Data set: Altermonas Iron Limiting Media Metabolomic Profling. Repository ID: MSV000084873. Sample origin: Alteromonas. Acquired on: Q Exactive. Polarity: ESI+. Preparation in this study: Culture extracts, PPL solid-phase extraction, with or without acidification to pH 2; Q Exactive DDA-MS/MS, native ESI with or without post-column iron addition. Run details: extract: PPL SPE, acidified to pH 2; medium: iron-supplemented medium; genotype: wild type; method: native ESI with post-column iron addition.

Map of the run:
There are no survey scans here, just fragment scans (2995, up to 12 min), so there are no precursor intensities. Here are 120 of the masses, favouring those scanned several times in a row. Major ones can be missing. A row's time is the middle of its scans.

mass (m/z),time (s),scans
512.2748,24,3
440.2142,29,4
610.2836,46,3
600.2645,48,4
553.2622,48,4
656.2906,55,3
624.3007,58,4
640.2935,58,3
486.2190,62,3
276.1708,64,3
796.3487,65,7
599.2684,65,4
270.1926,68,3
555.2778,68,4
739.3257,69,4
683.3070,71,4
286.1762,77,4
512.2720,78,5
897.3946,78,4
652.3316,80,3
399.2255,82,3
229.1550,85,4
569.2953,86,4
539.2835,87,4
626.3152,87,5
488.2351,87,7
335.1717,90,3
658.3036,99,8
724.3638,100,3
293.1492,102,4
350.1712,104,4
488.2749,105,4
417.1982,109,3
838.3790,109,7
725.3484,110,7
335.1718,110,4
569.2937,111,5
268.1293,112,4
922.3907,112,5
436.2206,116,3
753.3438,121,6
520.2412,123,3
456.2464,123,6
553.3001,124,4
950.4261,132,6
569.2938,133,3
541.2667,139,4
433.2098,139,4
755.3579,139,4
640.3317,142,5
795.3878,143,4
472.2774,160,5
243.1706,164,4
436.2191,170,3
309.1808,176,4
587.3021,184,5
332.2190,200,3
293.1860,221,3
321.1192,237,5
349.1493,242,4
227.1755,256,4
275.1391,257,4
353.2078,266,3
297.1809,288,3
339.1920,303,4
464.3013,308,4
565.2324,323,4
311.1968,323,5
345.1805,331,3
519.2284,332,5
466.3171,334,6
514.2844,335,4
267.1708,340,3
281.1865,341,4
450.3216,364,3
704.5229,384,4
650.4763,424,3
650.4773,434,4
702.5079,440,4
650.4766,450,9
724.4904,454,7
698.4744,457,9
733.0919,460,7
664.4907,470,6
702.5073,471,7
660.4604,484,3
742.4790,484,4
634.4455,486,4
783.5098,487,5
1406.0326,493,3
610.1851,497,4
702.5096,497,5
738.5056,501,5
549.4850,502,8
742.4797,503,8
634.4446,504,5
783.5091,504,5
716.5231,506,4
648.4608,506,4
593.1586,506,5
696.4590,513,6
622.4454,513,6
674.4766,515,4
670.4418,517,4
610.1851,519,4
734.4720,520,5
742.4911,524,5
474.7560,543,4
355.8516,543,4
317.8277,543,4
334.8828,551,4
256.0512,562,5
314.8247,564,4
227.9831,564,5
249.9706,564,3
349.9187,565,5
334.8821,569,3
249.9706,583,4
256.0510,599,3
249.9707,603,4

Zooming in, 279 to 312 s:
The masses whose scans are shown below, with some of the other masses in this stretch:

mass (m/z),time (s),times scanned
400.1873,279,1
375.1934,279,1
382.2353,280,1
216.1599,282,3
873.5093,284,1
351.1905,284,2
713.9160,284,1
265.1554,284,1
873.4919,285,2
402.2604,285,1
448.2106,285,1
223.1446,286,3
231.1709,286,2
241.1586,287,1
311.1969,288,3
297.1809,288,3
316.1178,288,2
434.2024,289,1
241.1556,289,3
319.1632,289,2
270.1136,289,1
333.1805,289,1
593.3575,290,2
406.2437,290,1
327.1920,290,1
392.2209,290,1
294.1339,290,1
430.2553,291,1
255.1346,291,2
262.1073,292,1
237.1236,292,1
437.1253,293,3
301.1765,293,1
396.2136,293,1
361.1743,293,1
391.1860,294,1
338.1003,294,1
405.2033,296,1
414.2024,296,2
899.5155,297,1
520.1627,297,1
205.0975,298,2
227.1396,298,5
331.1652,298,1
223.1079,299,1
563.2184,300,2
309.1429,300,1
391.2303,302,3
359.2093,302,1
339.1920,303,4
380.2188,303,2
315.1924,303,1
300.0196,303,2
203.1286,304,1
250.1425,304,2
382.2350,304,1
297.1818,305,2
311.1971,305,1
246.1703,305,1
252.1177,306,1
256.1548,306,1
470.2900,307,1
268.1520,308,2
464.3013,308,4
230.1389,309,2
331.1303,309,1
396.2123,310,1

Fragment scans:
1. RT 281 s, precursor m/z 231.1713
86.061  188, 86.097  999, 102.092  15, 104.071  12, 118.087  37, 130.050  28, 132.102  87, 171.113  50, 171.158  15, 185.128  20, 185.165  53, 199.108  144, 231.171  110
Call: [M+H]+ of C11H22N2O3; a weak lead is H-Ile-Val-OH, CCC(C)C(N)C(=O)NC(C(=O)O)C(C)C or something close to it. Confidence 0.54.
Ranked candidates for C11H22N2O3 [M+H]+:
  0.25 H-Ile-Val-OH, CCC(C)C(N)C(=O)NC(C(=O)O)C(C)C
  0.06 Leucylvaline, CC(C)CC(N)C(=O)NC(C(=O)O)C(C)C
  0.69 something else
Peak assignments:
  m/z 86.061 C4H8NO+ (C7H15NO2 lost)
  m/z 86.097 C5H12N+ (C6H11NO3 lost)
  m/z 132.102 C6H14NO2+ (C5H9NO lost)
  m/z 171.113 C8H15N2O2+ (C3H8O lost)
  m/z 185.165 C10H21N2O+ (CH2O2 lost)
  m/z 231.171 precursor

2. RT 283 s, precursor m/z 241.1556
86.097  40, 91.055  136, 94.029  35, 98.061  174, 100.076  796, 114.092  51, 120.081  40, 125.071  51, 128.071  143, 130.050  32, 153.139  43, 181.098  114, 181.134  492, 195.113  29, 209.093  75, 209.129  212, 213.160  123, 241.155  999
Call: Likely formula C12H20N2O3 ([M+H]+, ion C12H21N2O3+). Confidence 0.86. Class: Carboxylic acids and derivatives.
Ranked candidates for C12H20N2O3 [M+H]+:
  0.21 Gallaecimonamide B, COC12CCCN1C(=O)C(CC(C)C)NC2=O
  0.13 Methylcordysinin A, COC1CCC2C(=O)NC(CC(C)C)C(=O)N12
  0.66 something else
Peak assignments:
  m/z 86.097 C5H12N+ (C7H9NO3 lost)
  m/z 91.055 C7H7+ (C5H14N2O3 lost)
  m/z 94.029 C5H4NO+ (C7H17NO2 lost)
  m/z 98.061 C5H8NO+ (C7H13NO2 lost)
  m/z 100.076 C5H10NO+ (C7H11NO2 lost)
  m/z 114.092 C6H12NO+ (C6H9NO2 lost)
  m/z 120.081 C8H10N+ (C4H11NO3 lost)
  m/z 125.071 C6H9N2O+ (C6H12O2 lost)
  m/z 128.071 C6H10NO2+ (C6H11NO lost)
  m/z 130.050 C5H8NO3+ (C7H13N lost)
  m/z 153.139 C9H17N2+ (C3H4O3 lost)
  m/z 181.098 C9H13N2O2+ (C3H8O lost)
  m/z 181.134 C10H17N2O+ (C2H4O2 lost)
  m/z 209.129 C11H17N2O2+ (CH4O lost)
  m/z 213.160 C11H21N2O2+ (CO lost)
  m/z 241.155 precursor

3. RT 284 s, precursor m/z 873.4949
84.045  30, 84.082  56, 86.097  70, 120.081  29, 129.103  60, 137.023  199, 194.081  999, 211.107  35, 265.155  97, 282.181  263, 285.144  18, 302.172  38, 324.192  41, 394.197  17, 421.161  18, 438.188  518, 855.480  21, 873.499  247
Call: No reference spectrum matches. Formula: undetermined. By mass alone: 129.103 C6H13N2O+, 86.097 C5H12N+, 84.082 C5H10N+.

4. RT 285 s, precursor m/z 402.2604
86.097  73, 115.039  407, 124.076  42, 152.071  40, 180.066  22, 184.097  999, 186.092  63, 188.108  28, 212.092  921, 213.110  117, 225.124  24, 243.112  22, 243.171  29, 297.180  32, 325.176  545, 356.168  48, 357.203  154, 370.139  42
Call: Tentative composition C19H36N3O6+. Confidence 0.74.
Peak assignments:
  m/z 86.097 C5H12N+
  m/z 115.039 C5H7O3+
  m/z 124.076 C7H10NO+
  m/z 184.097 C9H14NO3+
  m/z 186.092 C12H12NO+
  m/z 212.092 C10H14NO4+ (C9H22N2O2 lost)
  m/z 213.110 C9H15N3O3+•
  m/z 325.176 C16H25N2O5+
  m/z 357.203 C17H29N2O6+ (C2H7N lost)

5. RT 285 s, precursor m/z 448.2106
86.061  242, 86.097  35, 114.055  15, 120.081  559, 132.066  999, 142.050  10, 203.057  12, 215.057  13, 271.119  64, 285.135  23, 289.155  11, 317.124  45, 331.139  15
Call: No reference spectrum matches. Formula: undetermined. By mass alone: 132.066 C5H10NO3+, 120.081 C8H10N+, 86.061 C4H8NO+. Commonly read as 120.081 (phenylalanine immonium), though other structures fit.

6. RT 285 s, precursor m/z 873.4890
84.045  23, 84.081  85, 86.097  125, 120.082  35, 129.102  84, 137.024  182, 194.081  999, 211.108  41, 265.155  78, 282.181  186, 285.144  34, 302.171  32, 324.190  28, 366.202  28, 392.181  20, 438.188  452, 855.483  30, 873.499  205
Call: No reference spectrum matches. Formula: undetermined. By mass alone: 129.102 C6H13N2O+, 86.097 C5H12N+, 84.081 C5H10N+.

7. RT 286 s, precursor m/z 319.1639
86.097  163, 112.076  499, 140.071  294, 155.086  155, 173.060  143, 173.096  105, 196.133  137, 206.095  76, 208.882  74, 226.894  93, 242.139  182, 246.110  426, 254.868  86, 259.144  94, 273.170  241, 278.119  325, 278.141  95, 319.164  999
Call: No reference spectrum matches. Formula: undetermined. By mass alone: 155.086 C12H11+, 140.071 C7H10NO2+, 112.076 C6H10NO+, 86.097 C5H12N+. Commonly read as 86.097 (leucine or isoleucine immonium), though other structures fit.

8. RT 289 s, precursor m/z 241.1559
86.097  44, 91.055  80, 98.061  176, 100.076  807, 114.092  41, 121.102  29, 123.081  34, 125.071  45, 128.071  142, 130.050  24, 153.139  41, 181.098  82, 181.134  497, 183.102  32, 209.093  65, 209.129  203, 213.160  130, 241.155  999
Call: Likely formula C12H20N2O3 ([M+H]+, ion C12H21N2O3+). Confidence 0.86. Class: Carboxylic acids and derivatives.
Ranked candidates for C12H20N2O3 [M+H]+:
  0.21 Gallaecimonamide B, COC12CCCN1C(=O)C(CC(C)C)NC2=O
  0.13 Methylcordysinin A, COC1CCC2C(=O)NC(CC(C)C)C(=O)N12
  0.66 something else
Peak assignments:
  m/z 86.097 C5H12N+ (C7H9NO3 lost)
  m/z 91.055 C7H7+ (C5H14N2O3 lost)
  m/z 98.061 C5H8NO+ (C7H13NO2 lost)
  m/z 100.076 C5H10NO+ (C7H11NO2 lost)
  m/z 114.092 C6H12NO+ (C6H9NO2 lost)
  m/z 123.081 C8H11O+ (C4H10N2O2 lost)
  m/z 125.071 C6H9N2O+ (C6H12O2 lost)
  m/z 128.071 C6H10NO2+ (C6H11NO lost)
  m/z 153.139 C9H17N2+ (C3H4O3 lost)
  m/z 181.098 C9H13N2O2+ (C3H8O lost)
  m/z 181.134 C10H17N2O+ (C2H4O2 lost)
  m/z 209.129 C11H17N2O2+ (CH4O lost)
  m/z 213.160 C11H21N2O2+ (CO lost)
  m/z 241.155 precursor

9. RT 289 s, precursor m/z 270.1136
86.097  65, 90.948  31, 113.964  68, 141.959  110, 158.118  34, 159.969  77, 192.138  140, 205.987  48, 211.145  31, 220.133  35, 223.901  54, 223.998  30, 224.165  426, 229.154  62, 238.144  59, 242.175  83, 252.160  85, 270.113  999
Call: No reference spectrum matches. Formula: undetermined. By mass alone: 86.097 C5H12N+. Commonly read as 86.097 (leucine or isoleucine immonium), though other structures fit.

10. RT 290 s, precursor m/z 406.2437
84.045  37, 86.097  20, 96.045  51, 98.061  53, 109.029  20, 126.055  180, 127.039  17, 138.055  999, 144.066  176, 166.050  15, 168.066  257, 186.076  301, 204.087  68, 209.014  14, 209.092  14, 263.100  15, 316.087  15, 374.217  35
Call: Likely formula C19H35NO8 ([M+H]+, ion C19H36NO8+). Confidence 0.99.
Peak assignments:
  m/z 96.045 C5H6NO+
  m/z 98.061 C5H8NO+
  m/z 126.055 C6H8NO2+
  m/z 138.055 C7H8NO2+
  m/z 144.066 C6H10NO3+
  m/z 168.066 C8H10NO3+
  m/z 186.076 C8H12NO4+
  m/z 204.087 C8H14NO5+

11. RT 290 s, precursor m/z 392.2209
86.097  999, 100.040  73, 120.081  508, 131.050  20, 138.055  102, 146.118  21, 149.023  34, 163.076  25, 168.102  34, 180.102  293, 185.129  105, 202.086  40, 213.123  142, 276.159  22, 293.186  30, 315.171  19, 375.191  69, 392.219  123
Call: Likely formula C20H29N3O5 ([M+H]+, ion C20H30N3O5+). Confidence 0.75.
Peak assignments:
  m/z 86.097 C5H12N+
  m/z 100.040 C4H6NO2+
  m/z 120.081 C8H10N+
  m/z 138.055 C7H8NO2+
  m/z 180.102 C10H14NO2+
  m/z 185.129 C9H17N2O2+
  m/z 213.123 C10H17N2O3+ (C10H13NO2 lost)
  m/z 375.191 C20H27N2O5+ (NH3 lost)
  m/z 392.219 precursor

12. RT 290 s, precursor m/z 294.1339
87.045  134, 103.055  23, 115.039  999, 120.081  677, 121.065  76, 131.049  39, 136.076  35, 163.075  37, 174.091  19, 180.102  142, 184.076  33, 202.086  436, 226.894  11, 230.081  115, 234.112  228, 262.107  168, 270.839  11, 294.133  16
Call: Ion formula C15H20NO5+; adduct and structure open. Confidence 1.00. Class: Carboxylic acids and derivatives.
Peak assignments:
  m/z 87.045 C4H7O2+
  m/z 115.039 C5H7O3+ (C10H13NO2 lost)
  m/z 120.081 C8H10N+ (C7H10O5 lost)
  m/z 121.065 C8H9O+ (C7H11NO4 lost)
  m/z 180.102 C10H14NO2+ (C5H6O3 lost)
  m/z 202.086 C12H12NO2+ (C3H8O3 lost)
  m/z 230.081 C13H12NO3+
  m/z 234.112 C13H16NO3+ (C2H4O2 lost)
  m/z 262.107 C14H16NO4+ (CH4O lost)
  m/z 294.133 precursor

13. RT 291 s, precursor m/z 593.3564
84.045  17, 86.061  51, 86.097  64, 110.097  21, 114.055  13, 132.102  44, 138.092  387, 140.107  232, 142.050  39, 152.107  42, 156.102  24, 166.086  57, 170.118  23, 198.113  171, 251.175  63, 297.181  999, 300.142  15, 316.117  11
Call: The ion at 297.181 would be the monomer if this is a proton-bound dimer. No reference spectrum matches. Tentative formulas, best first: C33H50N2NaO6+, score 0.16. By mass alone: 140.107 C8H14NO+, 138.092 C8H12NO+, 86.097 C5H12N+, 86.061 C4H8NO+.

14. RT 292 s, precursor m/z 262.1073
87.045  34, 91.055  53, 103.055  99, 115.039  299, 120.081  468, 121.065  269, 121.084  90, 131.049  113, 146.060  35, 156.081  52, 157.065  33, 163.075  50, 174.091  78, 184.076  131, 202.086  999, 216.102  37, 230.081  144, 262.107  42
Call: Ion formula C14H16NO4+; adduct and structure open. Confidence 0.96.
Peak assignments:
  m/z 91.055 C7H7+ (C7H9NO4 lost)
  m/z 103.055 C8H7+ (C6H9NO4 lost)
  m/z 115.039 C5H7O3+ (C9H9NO lost)
  m/z 120.081 C8H10N+ (C6H6O4 lost)
  m/z 121.065 C8H9O+ (C6H7NO3 lost)
  m/z 131.049 C9H7O+ (C5H9NO3 lost)
  m/z 156.081 C11H10N+ (C3H6O4 lost)
  m/z 163.075 C10H11O2+ (C4H5NO2 lost)
  m/z 174.091 C11H12NO+ (C3H4O3 lost)
  m/z 184.076 C12H10NO+ (C2H6O3 lost)
  m/z 202.086 C12H12NO2+ (C2H4O2 lost)
  m/z 230.081 C13H12NO3+ (CH4O lost)
  m/z 262.107 precursor

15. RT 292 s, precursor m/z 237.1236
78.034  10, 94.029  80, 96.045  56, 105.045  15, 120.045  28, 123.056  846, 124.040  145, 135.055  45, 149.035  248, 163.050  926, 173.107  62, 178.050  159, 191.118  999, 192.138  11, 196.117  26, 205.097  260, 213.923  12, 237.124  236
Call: Ion formula C12H17N2O3+; adduct and structure open. Confidence 1.00. Class: Carboxylic acids and derivatives.
Peak assignments:
  m/z 94.029 C5H4NO+ (C7H13NO2 lost)
  m/z 96.045 C5H6NO+ (C7H11NO2 lost)
  m/z 123.056 C6H7N2O+ (C6H10O2 lost)
  m/z 124.040 C6H6NO2+ (C6H11NO lost)
  m/z 135.055 C7H7N2O+ (C5H10O2 lost)
  m/z 149.035 C7H5N2O2+ (C5H12O lost)
  m/z 163.050 C8H7N2O2+ (C4H10O lost)
  m/z 173.107 C11H13N2+ (CH2O2 + H2O lost)
  m/z 178.050 C9H8NO3+ (C3H9N lost)
  m/z 191.118 C11H15N2O+ (CH2O2 lost)
  m/z 205.097 C11H13N2O2+ (CH4O lost)
  m/z 237.124 precursor

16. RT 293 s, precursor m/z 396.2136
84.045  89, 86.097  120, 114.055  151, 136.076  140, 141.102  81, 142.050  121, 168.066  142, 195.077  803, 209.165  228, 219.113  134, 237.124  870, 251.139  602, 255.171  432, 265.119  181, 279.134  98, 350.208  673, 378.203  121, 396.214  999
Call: Tentative composition C19H30N3O6+. This scan alone may not settle the call. Confidence 0.75.
Peak assignments:
  m/z 84.045 C4H6NO+
  m/z 86.097 C5H12N+
  m/z 114.055 C5H8NO2+
  m/z 136.076 C8H10NO+
  m/z 141.102 C7H13N2O+
  m/z 142.050 C6H8NO3+
  m/z 168.066 C8H10NO3+
  m/z 195.077 C9H11N2O3+
  m/z 209.165 C12H21N2O+ (C7H9NO5 lost)
  m/z 219.113 C12H15N2O2+ (C7H15NO4 lost)
  m/z 237.124 C12H17N2O3+ (C7H13NO3 lost)
  m/z 251.139 C13H19N2O3+ (C6H11NO3 lost)
  m/z 255.171 C13H23N2O3+ (C6H7NO3 lost)
  m/z 265.119 C13H17N2O4+ (C6H13NO2 lost)
  m/z 279.134 C14H19N2O4+ (C5H11NO2 lost)
  m/z 350.208 C18H28N3O4+ (CH2O2 lost)
  m/z 378.203 C19H28N3O5+ (H2O lost)
  m/z 396.214 precursor

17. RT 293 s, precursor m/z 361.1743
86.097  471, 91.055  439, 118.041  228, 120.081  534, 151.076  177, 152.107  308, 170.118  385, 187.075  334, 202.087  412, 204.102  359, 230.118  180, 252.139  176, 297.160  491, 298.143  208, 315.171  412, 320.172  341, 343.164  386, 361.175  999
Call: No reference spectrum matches. Formula: undetermined. Losses from the precursor: H2O to 343.164. By mass alone: 170.118 C9H16NO2+, 152.107 C9H14NO+, 120.081 C8H10N+, 91.055 C7H7+, 86.097 C5H12N+. Commonly read as 120.081 (phenylalanine immonium), 91.055 (benzyl or tropylium), though other structures fit.

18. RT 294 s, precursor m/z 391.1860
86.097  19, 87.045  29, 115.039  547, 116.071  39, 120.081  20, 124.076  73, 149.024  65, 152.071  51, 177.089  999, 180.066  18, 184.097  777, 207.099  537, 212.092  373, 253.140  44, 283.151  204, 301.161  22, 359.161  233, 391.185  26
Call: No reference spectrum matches. Formula: undetermined. Losses from the precursor: CH4O to 359.161. By mass alone: 152.071 C8H10NO2+, 124.076 C7H10NO+, 115.039 C5H7O3+.

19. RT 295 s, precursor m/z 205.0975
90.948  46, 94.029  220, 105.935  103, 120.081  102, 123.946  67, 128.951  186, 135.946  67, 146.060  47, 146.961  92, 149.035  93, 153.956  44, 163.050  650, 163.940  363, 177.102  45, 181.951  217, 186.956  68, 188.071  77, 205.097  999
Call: Tentative composition C11H13N2O2+.

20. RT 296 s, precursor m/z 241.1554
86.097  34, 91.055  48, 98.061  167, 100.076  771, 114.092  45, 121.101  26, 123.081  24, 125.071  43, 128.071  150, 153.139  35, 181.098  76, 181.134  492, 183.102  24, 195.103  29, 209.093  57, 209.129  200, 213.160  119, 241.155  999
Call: Likely formula C12H20N2O3 ([M+H]+, ion C12H21N2O3+). Confidence 0.86. Class: Carboxylic acids and derivatives.
Ranked candidates for C12H20N2O3 [M+H]+:
  0.21 Gallaecimonamide B, COC12CCCN1C(=O)C(CC(C)C)NC2=O
  0.13 Methylcordysinin A, COC1CCC2C(=O)NC(CC(C)C)C(=O)N12
  0.66 something else
Peak assignments:
  m/z 86.097 C5H12N+ (C7H9NO3 lost)
  m/z 91.055 C7H7+ (C5H14N2O3 lost)
  m/z 98.061 C5H8NO+ (C7H13NO2 lost)
  m/z 100.076 C5H10NO+ (C7H11NO2 lost)
  m/z 114.092 C6H12NO+ (C6H9NO2 lost)
  m/z 125.071 C6H9N2O+ (C6H12O2 lost)
  m/z 128.071 C6H10NO2+ (C6H11NO lost)
  m/z 153.139 C9H17N2+ (C3H4O3 lost)
  m/z 181.098 C9H13N2O2+ (C3H8O lost)
  m/z 181.134 C10H17N2O+ (C2H4O2 lost)
  m/z 209.129 C11H17N2O2+ (CH4O lost)
  m/z 213.160 C11H21N2O2+ (CO lost)
  m/z 241.155 precursor

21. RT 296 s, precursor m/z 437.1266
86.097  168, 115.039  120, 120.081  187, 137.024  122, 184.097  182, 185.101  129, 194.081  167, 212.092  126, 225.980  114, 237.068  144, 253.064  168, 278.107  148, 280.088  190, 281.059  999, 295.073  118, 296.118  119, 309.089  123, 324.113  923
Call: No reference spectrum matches. Formula: undetermined. By mass alone: 120.081 C8H10N+, 115.039 C5H7O3+, 86.097 C5H12N+. Commonly read as 120.081 (phenylalanine immonium), 86.097 (leucine or isoleucine immonium), though other structures fit.

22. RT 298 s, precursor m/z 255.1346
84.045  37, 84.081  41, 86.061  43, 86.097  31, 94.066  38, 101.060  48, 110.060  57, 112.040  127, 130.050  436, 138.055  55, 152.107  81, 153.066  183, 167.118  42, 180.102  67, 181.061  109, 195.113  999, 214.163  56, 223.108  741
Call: Tentative composition C12H19N2O4+. Confidence 0.51.
Peak assignments:
  m/z 84.081 C5H10N+ (C7H9NO4 lost)
  m/z 86.061 C4H8NO+ (C8H11NO3 lost)
  m/z 101.060 C5H9O2+ (C7H10N2O2 lost)
  m/z 110.060 C6H8NO+ (C6H11NO3 lost)
  m/z 112.040 C5H6NO2+ (C7H13NO2 lost)
  m/z 130.050 C5H8NO3+ (C7H11NO lost)
  m/z 138.055 C7H8NO2+ (C5H11NO2 lost)
  m/z 152.107 C9H14NO+ (C3H5NO3 lost)
  m/z 153.066 C7H9N2O2+ (C5H10O2 lost)
  m/z 167.118 C9H15N2O+ (C3H4O3 lost)
  m/z 180.102 C10H14NO2+ (C2H5NO2 lost)
  m/z 181.061 C8H9N2O3+ (C4H10O lost)
  m/z 195.113 C10H15N2O2+ (C2H4O2 lost)
  m/z 223.108 C11H15N2O3+ (CH4O lost)

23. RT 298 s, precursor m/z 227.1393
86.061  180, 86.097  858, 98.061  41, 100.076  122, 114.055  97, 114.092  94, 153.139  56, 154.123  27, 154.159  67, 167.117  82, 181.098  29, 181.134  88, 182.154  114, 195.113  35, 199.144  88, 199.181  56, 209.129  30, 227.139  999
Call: Ion formula C11H19N2O3+; adduct and structure open. Confidence 1.00. Class: Carboxylic acids and derivatives.
Peak assignments:
  m/z 86.061 C4H8NO+ (C7H11NO2 lost)
  m/z 86.097 C5H12N+ (C6H7NO3 lost)
  m/z 98.061 C5H8NO+ (C6H11NO2 lost)
  m/z 100.076 C5H10NO+ (C6H9NO2 lost)
  m/z 114.055 C5H8NO2+ (C6H11NO lost)
  m/z 114.092 C6H12NO+ (C5H7NO2 lost)
  m/z 153.139 C9H17N2+ (C2H2O3 lost)
  m/z 167.117 C9H15N2O+ (C2H4O2 lost)
  m/z 181.134 C10H17N2O+ (CH2O2 lost)
  m/z 195.113 C10H15N2O2+ (CH4O lost)
  m/z 199.144 C10H19N2O2+ (CO lost)
  m/z 227.139 precursor

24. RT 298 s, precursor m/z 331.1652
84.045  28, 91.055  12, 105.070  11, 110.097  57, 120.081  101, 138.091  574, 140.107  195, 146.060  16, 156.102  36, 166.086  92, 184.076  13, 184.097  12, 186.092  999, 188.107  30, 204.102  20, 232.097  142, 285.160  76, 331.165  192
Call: Ion formula C18H23N2O4+; adduct and structure open. Confidence 1.00. Class: Carboxylic acids and derivatives.
Peak assignments:
  m/z 110.097 C7H12N+
  m/z 120.081 C8H10N+
  m/z 138.091 C8H12NO+ (C10H11NO3 lost)
  m/z 140.107 C8H14NO+ (C10H9NO3 lost)
  m/z 166.086 C9H12NO2+ (C9H11NO2 lost)
  m/z 186.092 C12H12NO+ (C6H11NO3 lost)
  m/z 232.097 C13H14NO3+ (C5H9NO lost)
  m/z 285.160 C17H21N2O2+ (CH2O2 lost)
  m/z 331.165 precursor

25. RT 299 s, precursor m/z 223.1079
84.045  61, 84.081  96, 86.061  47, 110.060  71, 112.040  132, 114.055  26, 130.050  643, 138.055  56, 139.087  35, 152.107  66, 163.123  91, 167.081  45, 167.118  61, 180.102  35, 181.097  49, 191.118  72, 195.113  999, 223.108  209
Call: Tentative composition C11H15N2O3+. Confidence 0.72.
Peak assignments:
  m/z 84.045 C4H6NO+ (C7H9NO2 lost)
  m/z 84.081 C5H10N+ (C6H5NO3 lost)
  m/z 86.061 C4H8NO+ (C7H7NO2 lost)
  m/z 110.060 C6H8NO+ (C5H7NO2 lost)
  m/z 112.040 C5H6NO2+ (C6H9NO lost)
  m/z 130.050 C5H8NO3+ (C6H7N lost)
  m/z 138.055 C7H8NO2+ (C4H7NO lost)
  m/z 152.107 C9H14NO+ (C2HNO2 lost)
  m/z 167.081 C8H11N2O2+ (C3H4O lost)
  m/z 167.118 C9H15N2O+ (C2O2 lost)
  m/z 181.097 C9H13N2O2+ (C2H2O lost)
  m/z 195.113 C10H15N2O2+ (CO lost)
  m/z 223.108 precursor

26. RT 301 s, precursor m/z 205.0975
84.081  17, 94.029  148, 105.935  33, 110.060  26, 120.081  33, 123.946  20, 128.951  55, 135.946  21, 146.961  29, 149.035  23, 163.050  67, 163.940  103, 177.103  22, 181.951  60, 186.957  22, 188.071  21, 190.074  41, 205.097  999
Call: Tentative composition C11H13N2O2+. Confidence 0.74.
Peak assignments:
  m/z 84.081 C5H10N+ (C6H3NO2 lost)
  m/z 94.029 C5H4NO+ (C6H9NO lost)
  m/z 110.060 C6H8NO+ (C5H5NO lost)
  m/z 120.081 C8H10N+ (C3H3NO2 lost)
  m/z 149.035 C7H5N2O2+ (C4H8 lost)
  m/z 163.050 C8H7N2O2+ (C3H6 lost)
  m/z 177.103 C10H13N2O+ (CO lost)
  m/z 188.071 C11H10NO2+ (NH3 lost)
  m/z 190.074 C10H10N2O2+•
  m/z 205.097 precursor

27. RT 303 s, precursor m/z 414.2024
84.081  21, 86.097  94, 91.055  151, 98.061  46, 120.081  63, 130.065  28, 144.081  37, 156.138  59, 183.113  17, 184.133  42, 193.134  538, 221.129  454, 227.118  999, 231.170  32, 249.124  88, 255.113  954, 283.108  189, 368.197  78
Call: Likely formula C22H27N3O5 ([M+H]+, ion C22H28N3O5+). Confidence 0.74. Class: Carboxylic acids and derivatives.
Peak assignments:
  m/z 86.097 C5H12N+
  m/z 91.055 C7H7+
  m/z 98.061 C5H8NO+
  m/z 120.081 C8H10N+
  m/z 156.138 C9H18NO+
  m/z 184.133 C10H18NO2+
  m/z 193.134 C11H17N2O+
  m/z 221.129 C12H17N2O2+ (C10H11NO3 lost)
  m/z 227.118 C14H15N2O+ (C8H13NO4 lost)
  m/z 249.124 C13H17N2O3+ (C9H11NO2 lost)
  m/z 255.113 C15H15N2O2+ (C7H13NO3 lost)
  m/z 283.108 C16H15N2O3+ (C6H13NO2 lost)
  m/z 368.197 C21H26N3O3+ (CH2O2 lost)

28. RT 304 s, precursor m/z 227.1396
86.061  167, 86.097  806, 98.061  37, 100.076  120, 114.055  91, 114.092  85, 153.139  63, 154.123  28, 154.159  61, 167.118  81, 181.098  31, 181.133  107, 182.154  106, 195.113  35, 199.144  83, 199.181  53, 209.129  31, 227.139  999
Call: Ion formula C11H19N2O3+; adduct and structure open. Confidence 1.00.
Peak assignments:
  m/z 86.061 C4H8NO+ (C7H11NO2 lost)
  m/z 86.097 C5H12N+ (C6H7NO3 lost)
  m/z 98.061 C5H8NO+ (C6H11NO2 lost)
  m/z 100.076 C5H10NO+ (C6H9NO2 lost)
  m/z 114.055 C5H8NO2+ (C6H11NO lost)
  m/z 114.092 C6H12NO+ (C5H7NO2 lost)
  m/z 153.139 C9H17N2+ (C2H2O3 lost)
  m/z 167.118 C9H15N2O+ (C2H4O2 lost)
  m/z 181.133 C10H17N2O+ (CH2O2 lost)
  m/z 195.113 C10H15N2O2+ (CH4O lost)
  m/z 199.144 C10H19N2O2+ (CO lost)
  m/z 227.139 precursor

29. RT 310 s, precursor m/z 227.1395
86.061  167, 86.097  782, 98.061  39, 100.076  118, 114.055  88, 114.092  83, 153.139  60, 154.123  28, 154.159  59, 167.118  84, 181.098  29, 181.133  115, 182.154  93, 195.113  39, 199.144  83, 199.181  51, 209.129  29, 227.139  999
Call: Ion formula C11H19N2O3+; adduct and structure open. Confidence 1.00.
Peak assignments:
  m/z 86.061 C4H8NO+ (C7H11NO2 lost)
  m/z 86.097 C5H12N+ (C6H7NO3 lost)
  m/z 98.061 C5H8NO+ (C6H11NO2 lost)
  m/z 100.076 C5H10NO+ (C6H9NO2 lost)
  m/z 114.055 C5H8NO2+ (C6H11NO lost)
  m/z 114.092 C6H12NO+ (C5H7NO2 lost)
  m/z 153.139 C9H17N2+ (C2H2O3 lost)
  m/z 167.118 C9H15N2O+ (C2H4O2 lost)
  m/z 181.133 C10H17N2O+ (CH2O2 lost)
  m/z 195.113 C10H15N2O2+ (CH4O lost)
  m/z 199.144 C10H19N2O2+ (CO lost)
  m/z 227.139 precursor

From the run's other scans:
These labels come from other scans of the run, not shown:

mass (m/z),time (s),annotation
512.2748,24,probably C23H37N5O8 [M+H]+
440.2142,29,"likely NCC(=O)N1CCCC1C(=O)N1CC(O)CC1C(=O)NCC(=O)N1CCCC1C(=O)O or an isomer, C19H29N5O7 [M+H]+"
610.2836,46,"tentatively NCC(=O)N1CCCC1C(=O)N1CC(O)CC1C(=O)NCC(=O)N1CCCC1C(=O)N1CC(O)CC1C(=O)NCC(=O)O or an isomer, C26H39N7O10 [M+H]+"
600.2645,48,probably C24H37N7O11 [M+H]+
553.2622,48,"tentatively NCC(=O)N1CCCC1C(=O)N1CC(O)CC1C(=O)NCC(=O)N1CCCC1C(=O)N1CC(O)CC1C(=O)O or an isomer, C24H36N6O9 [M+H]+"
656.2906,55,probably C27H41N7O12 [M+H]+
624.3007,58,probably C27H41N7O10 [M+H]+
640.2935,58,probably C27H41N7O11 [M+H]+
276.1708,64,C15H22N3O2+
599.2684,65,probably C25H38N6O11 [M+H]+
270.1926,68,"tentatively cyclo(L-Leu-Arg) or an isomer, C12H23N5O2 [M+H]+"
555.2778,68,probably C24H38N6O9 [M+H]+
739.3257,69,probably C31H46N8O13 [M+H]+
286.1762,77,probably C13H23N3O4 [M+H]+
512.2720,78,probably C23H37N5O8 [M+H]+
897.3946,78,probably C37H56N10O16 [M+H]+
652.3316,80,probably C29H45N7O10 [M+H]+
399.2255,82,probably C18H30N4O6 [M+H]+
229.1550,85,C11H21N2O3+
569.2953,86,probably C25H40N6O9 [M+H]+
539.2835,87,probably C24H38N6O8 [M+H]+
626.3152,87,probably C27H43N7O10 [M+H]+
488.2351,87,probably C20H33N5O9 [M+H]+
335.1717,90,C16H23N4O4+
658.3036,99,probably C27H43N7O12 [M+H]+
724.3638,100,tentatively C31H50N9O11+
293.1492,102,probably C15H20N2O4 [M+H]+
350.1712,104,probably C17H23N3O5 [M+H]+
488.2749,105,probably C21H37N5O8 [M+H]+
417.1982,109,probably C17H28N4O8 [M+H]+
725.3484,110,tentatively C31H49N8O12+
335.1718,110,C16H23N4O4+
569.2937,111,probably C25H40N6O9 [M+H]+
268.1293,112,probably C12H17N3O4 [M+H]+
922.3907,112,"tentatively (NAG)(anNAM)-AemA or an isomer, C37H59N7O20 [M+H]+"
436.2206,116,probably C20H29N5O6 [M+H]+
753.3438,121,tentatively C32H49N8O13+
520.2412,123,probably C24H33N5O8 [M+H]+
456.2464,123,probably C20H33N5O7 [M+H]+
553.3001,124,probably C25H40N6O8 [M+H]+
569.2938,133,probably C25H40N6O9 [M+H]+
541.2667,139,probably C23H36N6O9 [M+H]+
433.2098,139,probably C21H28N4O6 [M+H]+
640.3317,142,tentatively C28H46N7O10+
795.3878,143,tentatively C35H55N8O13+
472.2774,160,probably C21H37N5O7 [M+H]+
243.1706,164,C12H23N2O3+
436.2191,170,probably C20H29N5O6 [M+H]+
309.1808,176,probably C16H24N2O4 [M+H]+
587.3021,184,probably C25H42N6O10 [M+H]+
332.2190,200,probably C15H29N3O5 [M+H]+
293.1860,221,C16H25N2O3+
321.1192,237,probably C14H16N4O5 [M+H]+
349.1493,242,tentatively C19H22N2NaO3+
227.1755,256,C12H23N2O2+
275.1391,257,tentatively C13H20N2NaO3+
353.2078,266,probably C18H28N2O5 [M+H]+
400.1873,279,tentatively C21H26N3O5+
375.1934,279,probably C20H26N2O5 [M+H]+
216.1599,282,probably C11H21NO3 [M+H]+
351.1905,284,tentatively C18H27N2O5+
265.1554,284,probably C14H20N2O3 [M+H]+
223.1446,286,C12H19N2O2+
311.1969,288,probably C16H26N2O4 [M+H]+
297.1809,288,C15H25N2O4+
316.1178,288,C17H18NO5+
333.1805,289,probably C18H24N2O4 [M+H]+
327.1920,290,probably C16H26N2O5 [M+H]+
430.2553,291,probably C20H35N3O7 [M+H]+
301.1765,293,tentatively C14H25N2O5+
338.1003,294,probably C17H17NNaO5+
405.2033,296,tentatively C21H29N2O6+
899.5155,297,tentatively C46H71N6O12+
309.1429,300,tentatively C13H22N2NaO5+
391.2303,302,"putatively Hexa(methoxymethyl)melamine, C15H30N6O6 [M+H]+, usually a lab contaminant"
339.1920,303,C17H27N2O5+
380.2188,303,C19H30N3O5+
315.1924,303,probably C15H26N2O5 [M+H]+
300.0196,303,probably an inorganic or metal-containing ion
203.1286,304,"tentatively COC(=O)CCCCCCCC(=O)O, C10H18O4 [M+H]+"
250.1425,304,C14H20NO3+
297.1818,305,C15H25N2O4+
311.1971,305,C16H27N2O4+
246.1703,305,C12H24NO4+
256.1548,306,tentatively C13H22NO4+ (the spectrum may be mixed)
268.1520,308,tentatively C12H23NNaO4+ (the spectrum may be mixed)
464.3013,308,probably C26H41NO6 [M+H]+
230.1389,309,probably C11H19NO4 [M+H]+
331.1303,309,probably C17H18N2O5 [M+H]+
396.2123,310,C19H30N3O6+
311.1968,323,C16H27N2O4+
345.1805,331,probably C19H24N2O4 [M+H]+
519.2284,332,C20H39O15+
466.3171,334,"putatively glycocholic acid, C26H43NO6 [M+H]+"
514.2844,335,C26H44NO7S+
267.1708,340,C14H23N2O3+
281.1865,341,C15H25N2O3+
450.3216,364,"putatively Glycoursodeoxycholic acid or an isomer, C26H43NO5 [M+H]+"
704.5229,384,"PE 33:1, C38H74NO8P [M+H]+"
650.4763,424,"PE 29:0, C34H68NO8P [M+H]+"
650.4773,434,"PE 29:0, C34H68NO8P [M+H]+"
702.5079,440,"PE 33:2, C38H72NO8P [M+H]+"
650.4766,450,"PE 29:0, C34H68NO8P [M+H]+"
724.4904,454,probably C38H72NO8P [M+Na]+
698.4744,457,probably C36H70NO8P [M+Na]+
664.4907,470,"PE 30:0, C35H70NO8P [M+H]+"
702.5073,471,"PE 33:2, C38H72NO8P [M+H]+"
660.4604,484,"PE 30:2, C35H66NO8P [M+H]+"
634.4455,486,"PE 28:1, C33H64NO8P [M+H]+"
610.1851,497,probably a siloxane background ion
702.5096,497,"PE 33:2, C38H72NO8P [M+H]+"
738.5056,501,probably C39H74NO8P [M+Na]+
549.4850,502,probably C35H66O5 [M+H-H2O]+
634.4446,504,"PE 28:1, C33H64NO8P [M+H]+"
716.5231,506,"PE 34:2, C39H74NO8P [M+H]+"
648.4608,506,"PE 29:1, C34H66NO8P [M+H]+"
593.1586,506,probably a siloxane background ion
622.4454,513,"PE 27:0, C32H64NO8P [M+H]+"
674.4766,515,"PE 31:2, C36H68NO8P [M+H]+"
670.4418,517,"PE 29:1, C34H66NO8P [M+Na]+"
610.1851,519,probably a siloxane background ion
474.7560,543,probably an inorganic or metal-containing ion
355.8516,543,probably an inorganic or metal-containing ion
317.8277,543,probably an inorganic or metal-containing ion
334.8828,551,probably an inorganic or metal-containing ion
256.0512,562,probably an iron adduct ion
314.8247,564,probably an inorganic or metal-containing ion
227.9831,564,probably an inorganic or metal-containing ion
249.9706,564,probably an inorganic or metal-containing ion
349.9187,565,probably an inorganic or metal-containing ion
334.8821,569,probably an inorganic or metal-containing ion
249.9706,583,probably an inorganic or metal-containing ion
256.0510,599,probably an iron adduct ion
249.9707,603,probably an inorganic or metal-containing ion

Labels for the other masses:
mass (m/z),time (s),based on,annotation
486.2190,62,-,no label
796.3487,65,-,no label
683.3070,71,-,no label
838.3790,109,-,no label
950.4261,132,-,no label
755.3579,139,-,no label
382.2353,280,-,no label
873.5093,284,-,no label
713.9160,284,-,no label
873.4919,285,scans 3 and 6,no label
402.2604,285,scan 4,tentatively C19H36N3O6+
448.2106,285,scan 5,no label
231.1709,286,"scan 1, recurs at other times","tentatively H-Ile-Val-OH or an isomer, C11H22N2O3 [M+H]+ (perhaps background, or a peak's tail)"
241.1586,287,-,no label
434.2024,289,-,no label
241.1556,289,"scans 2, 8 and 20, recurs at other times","probably C12H20N2O3 [M+H]+ (perhaps background, or a peak's tail)"
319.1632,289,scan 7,no label
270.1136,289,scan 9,no label
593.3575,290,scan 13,no label
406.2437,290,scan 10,probably C19H35NO8 [M+H]+
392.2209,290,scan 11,probably C20H29N3O5 [M+H]+
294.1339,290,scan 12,C15H20NO5+
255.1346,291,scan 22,tentatively C12H19N2O4+
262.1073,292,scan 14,C14H16NO4+
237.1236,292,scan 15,C12H17N2O3+
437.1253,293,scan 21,no label
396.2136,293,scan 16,tentatively C19H30N3O6+
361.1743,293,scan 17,no label
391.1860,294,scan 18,no label
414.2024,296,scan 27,probably C22H27N3O5 [M+H]+
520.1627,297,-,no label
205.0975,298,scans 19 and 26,tentatively C11H13N2O2+
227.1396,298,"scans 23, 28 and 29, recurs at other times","C11H19N2O3+ (perhaps background, or a peak's tail)"
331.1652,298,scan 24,C18H23N2O4+
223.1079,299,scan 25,tentatively C11H15N2O3+
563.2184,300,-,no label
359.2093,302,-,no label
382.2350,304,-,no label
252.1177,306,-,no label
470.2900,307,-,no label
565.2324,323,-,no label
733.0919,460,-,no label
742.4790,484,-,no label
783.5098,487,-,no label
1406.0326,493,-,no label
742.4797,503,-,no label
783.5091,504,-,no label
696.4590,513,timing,probably [M+Na]+ of the molecule that gives 674.4766 (PE 31:2)
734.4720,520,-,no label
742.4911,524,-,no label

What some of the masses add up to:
- At 515 s, 2 masses probably come from one molecule, PE 31:2 (C36H68NO8P): 674.4766 [M+H]+ and 696.4590 [M+Na]+.